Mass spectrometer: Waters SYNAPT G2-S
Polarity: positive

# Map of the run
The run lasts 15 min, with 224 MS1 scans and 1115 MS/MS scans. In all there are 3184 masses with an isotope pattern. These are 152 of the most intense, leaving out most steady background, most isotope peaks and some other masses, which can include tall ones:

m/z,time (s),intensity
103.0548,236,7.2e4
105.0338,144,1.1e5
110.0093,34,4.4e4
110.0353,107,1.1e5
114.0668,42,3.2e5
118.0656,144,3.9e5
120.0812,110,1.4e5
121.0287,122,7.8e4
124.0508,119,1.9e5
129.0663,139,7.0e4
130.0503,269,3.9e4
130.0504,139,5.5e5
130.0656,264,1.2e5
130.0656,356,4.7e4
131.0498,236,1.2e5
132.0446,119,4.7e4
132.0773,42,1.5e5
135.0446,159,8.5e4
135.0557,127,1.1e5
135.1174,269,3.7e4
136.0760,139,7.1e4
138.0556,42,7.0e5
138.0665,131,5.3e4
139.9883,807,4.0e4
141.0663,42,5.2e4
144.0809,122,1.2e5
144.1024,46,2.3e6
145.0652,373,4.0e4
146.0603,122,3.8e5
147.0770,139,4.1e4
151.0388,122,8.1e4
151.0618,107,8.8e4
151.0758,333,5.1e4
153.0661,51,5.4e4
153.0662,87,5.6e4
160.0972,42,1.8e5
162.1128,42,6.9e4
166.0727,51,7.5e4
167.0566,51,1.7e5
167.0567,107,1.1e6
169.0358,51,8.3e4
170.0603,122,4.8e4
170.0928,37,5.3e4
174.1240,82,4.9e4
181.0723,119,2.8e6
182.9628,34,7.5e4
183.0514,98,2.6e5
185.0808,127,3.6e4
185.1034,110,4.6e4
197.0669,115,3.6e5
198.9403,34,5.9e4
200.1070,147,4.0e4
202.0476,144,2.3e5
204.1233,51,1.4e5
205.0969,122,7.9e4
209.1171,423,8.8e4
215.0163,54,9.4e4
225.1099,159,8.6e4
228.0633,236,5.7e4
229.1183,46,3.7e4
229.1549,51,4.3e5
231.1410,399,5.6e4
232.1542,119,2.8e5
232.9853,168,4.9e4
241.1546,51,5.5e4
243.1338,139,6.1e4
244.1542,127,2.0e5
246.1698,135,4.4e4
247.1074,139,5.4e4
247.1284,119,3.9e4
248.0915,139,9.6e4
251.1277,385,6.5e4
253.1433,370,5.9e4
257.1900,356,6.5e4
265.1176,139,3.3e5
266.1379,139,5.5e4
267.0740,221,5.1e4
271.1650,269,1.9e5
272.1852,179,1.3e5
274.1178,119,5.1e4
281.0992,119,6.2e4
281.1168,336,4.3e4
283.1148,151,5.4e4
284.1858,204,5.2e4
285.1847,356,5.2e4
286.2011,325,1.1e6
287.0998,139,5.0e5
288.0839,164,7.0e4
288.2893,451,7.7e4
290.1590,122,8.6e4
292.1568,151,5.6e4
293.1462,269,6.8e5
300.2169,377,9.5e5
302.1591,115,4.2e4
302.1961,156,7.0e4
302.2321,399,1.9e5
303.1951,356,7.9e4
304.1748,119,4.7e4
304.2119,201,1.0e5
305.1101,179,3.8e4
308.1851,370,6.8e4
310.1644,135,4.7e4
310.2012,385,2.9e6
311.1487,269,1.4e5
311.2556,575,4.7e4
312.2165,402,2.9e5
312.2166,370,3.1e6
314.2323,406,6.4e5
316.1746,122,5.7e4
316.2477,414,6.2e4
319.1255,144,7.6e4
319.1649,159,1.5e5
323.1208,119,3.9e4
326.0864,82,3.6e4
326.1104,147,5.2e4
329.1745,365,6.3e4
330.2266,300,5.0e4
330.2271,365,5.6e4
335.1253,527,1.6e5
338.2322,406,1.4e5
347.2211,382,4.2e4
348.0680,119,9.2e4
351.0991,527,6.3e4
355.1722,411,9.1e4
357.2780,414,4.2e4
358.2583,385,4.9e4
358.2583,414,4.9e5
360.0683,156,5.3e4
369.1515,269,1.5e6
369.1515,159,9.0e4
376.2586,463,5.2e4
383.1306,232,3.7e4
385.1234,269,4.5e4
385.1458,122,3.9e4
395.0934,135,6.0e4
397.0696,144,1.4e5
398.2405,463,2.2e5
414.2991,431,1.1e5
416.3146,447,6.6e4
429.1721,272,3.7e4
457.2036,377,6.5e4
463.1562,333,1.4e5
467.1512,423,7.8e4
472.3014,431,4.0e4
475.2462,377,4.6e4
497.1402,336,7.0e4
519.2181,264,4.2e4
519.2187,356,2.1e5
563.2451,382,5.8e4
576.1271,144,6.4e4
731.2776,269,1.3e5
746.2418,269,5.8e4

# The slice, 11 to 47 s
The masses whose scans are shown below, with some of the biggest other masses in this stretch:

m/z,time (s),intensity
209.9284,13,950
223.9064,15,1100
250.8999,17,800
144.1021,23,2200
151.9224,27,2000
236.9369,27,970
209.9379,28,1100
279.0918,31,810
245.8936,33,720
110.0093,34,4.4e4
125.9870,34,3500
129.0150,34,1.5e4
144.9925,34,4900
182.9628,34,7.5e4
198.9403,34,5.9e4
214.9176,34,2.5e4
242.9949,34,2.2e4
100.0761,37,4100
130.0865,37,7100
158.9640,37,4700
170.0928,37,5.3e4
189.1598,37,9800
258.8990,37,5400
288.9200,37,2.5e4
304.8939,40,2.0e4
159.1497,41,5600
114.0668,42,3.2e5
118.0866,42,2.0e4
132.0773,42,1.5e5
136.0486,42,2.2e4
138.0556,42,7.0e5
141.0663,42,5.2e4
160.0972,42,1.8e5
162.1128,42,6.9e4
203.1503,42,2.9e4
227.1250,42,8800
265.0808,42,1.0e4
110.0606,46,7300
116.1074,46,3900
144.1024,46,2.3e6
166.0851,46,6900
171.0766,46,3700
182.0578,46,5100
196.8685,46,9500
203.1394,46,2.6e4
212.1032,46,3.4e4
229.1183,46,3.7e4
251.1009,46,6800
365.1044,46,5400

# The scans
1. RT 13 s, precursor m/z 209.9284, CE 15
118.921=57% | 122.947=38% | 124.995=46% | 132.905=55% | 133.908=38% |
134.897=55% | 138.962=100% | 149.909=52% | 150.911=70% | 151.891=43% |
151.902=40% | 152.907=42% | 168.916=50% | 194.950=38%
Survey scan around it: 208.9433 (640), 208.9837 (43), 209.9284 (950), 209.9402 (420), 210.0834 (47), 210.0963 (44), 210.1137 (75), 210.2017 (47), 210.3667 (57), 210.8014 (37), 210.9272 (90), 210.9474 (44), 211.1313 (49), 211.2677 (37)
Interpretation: Likely inorganic or metal-containing ion. This scan alone may not settle the call. Estimated probability 0.78.

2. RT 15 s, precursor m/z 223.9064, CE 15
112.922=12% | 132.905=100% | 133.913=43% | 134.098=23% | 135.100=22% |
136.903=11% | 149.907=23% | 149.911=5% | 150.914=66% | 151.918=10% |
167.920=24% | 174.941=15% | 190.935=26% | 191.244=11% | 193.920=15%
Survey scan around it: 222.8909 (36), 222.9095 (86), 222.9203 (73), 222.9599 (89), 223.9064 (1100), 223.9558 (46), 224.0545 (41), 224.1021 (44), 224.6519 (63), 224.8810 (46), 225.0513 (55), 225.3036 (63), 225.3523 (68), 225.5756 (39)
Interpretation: Likely inorganic or metal-containing ion. This scan alone may not settle the call. Estimated probability 0.78.

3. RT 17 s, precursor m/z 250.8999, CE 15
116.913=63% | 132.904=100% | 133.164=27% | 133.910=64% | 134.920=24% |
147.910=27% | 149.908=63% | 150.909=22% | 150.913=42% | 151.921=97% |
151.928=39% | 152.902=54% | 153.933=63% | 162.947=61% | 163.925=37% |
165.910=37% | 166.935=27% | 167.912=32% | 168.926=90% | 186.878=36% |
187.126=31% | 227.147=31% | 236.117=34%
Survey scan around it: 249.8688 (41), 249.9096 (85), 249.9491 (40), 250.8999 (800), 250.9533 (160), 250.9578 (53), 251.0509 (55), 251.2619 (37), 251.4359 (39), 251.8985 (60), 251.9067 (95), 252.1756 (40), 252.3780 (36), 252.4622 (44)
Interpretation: Likely inorganic or metal-containing ion. This scan alone may not settle the call. Estimated probability 0.78.

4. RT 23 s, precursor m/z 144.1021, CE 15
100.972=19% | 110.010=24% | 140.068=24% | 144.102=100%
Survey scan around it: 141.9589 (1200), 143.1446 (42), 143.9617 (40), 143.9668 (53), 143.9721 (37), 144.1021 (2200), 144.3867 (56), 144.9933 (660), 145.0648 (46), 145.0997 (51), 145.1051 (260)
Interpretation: Tentative composition C7H14NO2+.

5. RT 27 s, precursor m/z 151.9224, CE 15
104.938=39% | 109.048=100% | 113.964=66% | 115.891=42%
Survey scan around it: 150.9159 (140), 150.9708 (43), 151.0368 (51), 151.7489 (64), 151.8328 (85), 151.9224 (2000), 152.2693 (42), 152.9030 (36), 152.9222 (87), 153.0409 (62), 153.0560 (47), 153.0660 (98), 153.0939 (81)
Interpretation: Likely inorganic or metal-containing ion. This scan alone may not settle the call. Estimated probability 0.78.

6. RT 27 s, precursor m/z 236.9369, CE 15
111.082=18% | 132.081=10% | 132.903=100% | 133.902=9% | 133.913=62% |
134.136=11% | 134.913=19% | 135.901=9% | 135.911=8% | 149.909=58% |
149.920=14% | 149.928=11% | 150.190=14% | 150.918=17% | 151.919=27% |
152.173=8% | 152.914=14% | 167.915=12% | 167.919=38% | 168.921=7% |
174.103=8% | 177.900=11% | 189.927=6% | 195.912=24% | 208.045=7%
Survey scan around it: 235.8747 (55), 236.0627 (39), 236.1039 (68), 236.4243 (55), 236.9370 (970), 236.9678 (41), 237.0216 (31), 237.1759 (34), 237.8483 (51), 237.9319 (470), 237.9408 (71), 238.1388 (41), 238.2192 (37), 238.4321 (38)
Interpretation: Likely inorganic or metal-containing ion. Estimated probability 0.80.

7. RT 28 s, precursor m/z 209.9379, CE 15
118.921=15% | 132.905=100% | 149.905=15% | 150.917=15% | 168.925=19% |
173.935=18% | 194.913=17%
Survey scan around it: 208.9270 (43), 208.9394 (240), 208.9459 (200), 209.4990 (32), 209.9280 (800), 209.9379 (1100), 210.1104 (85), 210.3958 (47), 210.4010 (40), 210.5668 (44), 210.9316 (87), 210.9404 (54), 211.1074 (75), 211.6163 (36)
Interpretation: Likely inorganic or metal-containing ion. Estimated probability 0.80. The spectrum may be mixed.

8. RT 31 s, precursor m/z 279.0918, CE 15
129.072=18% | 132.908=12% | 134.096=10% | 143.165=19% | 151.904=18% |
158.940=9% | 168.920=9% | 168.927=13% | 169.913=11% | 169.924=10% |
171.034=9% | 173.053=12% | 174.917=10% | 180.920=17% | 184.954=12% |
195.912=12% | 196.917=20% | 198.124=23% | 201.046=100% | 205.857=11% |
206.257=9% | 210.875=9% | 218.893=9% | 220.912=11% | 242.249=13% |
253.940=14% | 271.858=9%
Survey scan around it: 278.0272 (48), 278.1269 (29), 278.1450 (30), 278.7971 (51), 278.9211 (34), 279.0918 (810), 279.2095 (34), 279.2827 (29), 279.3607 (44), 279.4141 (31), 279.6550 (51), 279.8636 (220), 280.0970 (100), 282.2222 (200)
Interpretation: [M+H]+ of C18H15OP; best candidate, uncertain: Triphenylphosphine oxide, O=P(c1ccccc1)(c1ccccc1)c1ccccc1. Much of the strong signal is not assigned to this ion.

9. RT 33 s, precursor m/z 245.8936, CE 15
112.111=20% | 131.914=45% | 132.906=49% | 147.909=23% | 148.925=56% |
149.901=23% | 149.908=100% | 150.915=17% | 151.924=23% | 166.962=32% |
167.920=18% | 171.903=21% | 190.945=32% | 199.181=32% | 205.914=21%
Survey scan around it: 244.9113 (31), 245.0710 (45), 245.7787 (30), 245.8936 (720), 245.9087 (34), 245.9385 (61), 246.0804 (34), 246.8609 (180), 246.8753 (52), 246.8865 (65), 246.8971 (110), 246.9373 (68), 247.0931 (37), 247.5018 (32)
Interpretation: Likely inorganic or metal-containing ion. This scan alone may not settle the call. Estimated probability 0.78.

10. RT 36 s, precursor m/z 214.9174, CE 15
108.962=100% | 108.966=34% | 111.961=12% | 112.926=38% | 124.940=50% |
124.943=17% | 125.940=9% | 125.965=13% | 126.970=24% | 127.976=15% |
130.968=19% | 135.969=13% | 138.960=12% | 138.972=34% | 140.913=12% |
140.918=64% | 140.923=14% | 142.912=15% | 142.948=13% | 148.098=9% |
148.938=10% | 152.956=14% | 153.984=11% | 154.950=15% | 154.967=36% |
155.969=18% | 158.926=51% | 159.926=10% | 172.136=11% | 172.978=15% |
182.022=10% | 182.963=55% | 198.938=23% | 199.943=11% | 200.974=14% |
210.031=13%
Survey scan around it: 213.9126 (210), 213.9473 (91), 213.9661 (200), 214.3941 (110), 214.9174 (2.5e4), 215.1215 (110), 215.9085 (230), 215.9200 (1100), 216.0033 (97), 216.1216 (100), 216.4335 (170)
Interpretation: Likely inorganic or metal-containing ion. This scan alone may not settle the call. Estimated probability 0.78.

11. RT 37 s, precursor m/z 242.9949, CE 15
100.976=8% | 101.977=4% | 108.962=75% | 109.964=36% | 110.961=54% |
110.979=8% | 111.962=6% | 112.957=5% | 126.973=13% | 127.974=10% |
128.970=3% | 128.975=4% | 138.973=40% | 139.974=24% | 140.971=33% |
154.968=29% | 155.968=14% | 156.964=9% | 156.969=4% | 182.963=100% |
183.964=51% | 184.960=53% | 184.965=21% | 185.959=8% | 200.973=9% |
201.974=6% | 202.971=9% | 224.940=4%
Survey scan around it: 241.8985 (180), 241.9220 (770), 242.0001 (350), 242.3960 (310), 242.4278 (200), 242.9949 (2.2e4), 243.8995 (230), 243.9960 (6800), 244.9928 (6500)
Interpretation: Likely inorganic or metal-containing ion. Estimated probability 0.80.

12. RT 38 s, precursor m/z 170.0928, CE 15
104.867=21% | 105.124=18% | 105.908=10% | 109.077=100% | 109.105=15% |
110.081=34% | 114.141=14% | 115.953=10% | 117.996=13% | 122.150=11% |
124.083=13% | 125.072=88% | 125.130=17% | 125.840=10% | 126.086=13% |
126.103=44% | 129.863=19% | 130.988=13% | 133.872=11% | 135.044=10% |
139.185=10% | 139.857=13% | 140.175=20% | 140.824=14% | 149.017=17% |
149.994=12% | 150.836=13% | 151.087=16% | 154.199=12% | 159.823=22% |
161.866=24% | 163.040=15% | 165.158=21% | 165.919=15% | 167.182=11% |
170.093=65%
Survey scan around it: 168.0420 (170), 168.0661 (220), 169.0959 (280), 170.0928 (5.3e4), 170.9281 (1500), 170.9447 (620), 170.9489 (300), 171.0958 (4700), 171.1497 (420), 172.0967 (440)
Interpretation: Tentative composition C7H12N3O2+. Much of the strong signal is not assigned to this ion.

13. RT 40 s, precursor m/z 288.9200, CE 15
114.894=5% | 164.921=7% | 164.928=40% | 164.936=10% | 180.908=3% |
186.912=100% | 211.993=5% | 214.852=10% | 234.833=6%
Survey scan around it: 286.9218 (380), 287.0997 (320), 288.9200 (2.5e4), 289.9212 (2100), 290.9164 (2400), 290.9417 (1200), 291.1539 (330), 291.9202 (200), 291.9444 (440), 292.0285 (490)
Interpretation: Likely inorganic or metal-containing ion. This scan alone may not settle the call. Estimated probability 0.78.

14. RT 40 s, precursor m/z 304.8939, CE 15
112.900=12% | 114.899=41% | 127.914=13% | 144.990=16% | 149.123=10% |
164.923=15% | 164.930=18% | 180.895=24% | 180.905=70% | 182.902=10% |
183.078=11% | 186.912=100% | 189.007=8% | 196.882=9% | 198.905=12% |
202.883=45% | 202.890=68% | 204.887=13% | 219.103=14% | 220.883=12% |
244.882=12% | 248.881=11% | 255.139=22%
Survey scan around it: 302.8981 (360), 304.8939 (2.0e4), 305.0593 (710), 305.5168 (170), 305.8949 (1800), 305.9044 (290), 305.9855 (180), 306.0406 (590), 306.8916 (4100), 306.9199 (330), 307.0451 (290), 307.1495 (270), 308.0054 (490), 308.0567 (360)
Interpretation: Likely inorganic or metal-containing ion. This scan alone may not settle the call. Estimated probability 0.78.

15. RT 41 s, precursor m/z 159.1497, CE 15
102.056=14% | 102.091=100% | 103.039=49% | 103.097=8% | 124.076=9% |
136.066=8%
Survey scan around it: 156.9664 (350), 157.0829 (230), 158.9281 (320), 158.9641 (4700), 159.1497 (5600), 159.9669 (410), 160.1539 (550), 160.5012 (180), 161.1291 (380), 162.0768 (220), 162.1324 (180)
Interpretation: Tentative composition C8H19N2O+. Estimated probability 0.83. The spectrum may be mixed.
Peak assignments: 102.091 C5H12NO+ (C3H7N lost)

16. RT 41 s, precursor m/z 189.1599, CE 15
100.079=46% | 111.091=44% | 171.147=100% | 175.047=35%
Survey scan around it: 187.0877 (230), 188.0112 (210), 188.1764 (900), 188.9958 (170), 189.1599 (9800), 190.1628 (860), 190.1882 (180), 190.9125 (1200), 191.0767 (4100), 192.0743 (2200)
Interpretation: Tentative composition C9H21N2O2+.

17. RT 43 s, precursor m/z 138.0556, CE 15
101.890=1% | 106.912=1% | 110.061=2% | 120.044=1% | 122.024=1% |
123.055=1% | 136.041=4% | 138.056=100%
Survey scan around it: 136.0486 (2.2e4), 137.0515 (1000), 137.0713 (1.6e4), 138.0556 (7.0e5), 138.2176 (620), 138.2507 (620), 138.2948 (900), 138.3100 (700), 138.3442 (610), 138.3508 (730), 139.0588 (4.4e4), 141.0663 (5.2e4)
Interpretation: Ion formula C7H8NO2+; adduct and structure open.

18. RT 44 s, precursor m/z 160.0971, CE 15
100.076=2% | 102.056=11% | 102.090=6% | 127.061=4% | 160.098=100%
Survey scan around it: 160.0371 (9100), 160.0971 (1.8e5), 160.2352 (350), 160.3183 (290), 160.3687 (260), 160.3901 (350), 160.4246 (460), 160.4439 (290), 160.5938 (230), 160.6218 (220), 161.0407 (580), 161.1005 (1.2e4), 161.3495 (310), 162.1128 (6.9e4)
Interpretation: Likely formula C7H13NO3 ([M+H]+, ion C7H14NO3+). This scan alone may not settle the call. Estimated probability 0.79.
Peak assignments: 100.076 C5H10NO+ (C2H4O2 lost); 102.056 C4H8NO2+ (C3H6O lost); 102.090 C5H12NO+ (C2H2O2 lost); 160.098 precursor

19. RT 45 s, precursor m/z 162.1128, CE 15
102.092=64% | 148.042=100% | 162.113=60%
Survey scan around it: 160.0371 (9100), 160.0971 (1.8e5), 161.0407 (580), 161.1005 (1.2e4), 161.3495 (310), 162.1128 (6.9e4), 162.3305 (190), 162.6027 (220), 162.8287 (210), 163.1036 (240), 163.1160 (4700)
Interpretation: Ion formula C7H16NO3+; adduct and structure open. This scan alone may not settle the call.

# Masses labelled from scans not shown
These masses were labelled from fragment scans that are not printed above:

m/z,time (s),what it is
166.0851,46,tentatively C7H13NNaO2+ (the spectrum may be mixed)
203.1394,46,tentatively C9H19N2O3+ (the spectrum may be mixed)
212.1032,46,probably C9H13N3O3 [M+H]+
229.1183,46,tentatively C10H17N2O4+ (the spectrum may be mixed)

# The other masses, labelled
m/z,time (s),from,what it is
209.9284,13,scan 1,probably an inorganic or metal-containing ion
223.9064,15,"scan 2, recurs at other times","probably an inorganic or metal-containing ion (perhaps background, or a peak's tail)"
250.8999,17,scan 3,probably an inorganic or metal-containing ion
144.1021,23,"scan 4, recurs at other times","tentatively C7H14NO2+ (perhaps background, or a peak's tail)"
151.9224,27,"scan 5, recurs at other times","probably an inorganic or metal-containing ion (perhaps background, or a peak's tail)"
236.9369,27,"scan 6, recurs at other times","probably an inorganic or metal-containing ion (perhaps background, or a peak's tail)"
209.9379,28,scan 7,probably an inorganic or metal-containing ion
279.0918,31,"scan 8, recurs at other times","tentatively Triphenylphosphine oxide, C18H15OP [M+H]+ (the spectrum may be mixed), usually a lab contaminant (perhaps background, or a peak's tail)"
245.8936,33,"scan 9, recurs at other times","probably an inorganic or metal-containing ion (perhaps background, or a peak's tail)"
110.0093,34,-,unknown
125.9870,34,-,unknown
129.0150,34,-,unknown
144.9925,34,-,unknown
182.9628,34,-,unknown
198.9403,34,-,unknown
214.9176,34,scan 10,probably an inorganic or metal-containing ion
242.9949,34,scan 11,probably an inorganic or metal-containing ion
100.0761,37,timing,probably an in-source fragment of the molecule that gives 160.0972 (C7H13NO3)
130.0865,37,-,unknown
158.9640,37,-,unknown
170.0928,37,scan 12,tentatively C7H12N3O2+ (the spectrum may be mixed)
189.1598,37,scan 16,tentatively C9H21N2O2+
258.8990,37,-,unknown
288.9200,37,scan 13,probably an inorganic or metal-containing ion
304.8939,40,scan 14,probably an inorganic or metal-containing ion
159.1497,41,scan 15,tentatively C8H19N2O+ (the spectrum may be mixed)
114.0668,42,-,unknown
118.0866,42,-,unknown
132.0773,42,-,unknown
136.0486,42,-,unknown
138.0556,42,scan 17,probably C7H8NO2+
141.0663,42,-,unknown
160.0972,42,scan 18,probably C7H13NO3 [M+H]+
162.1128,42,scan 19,probably C7H16NO3+
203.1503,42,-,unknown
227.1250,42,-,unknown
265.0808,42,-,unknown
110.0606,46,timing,probably an in-source fragment of the molecule that gives 138.0556 (C7H8NO2+)
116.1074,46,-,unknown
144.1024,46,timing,probably [M+H]+ of the molecule that gives 166.0851 (tentatively C7H13NO2)
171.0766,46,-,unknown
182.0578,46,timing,probably [M+K]+ of the molecule that gives 166.0851 (tentatively C7H13NO2)
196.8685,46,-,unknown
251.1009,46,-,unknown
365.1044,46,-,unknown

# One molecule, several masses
- At 42 s, 2 masses probably come from one molecule, C7H13NO3: 160.0972 [M+H]+ and 100.0761 fragment.
- At 46 s, 3 masses probably come from one molecule, C7H13NO2: 166.0851 [M+Na]+, 144.1024 [M+H]+ and 182.0578 [M+K]+.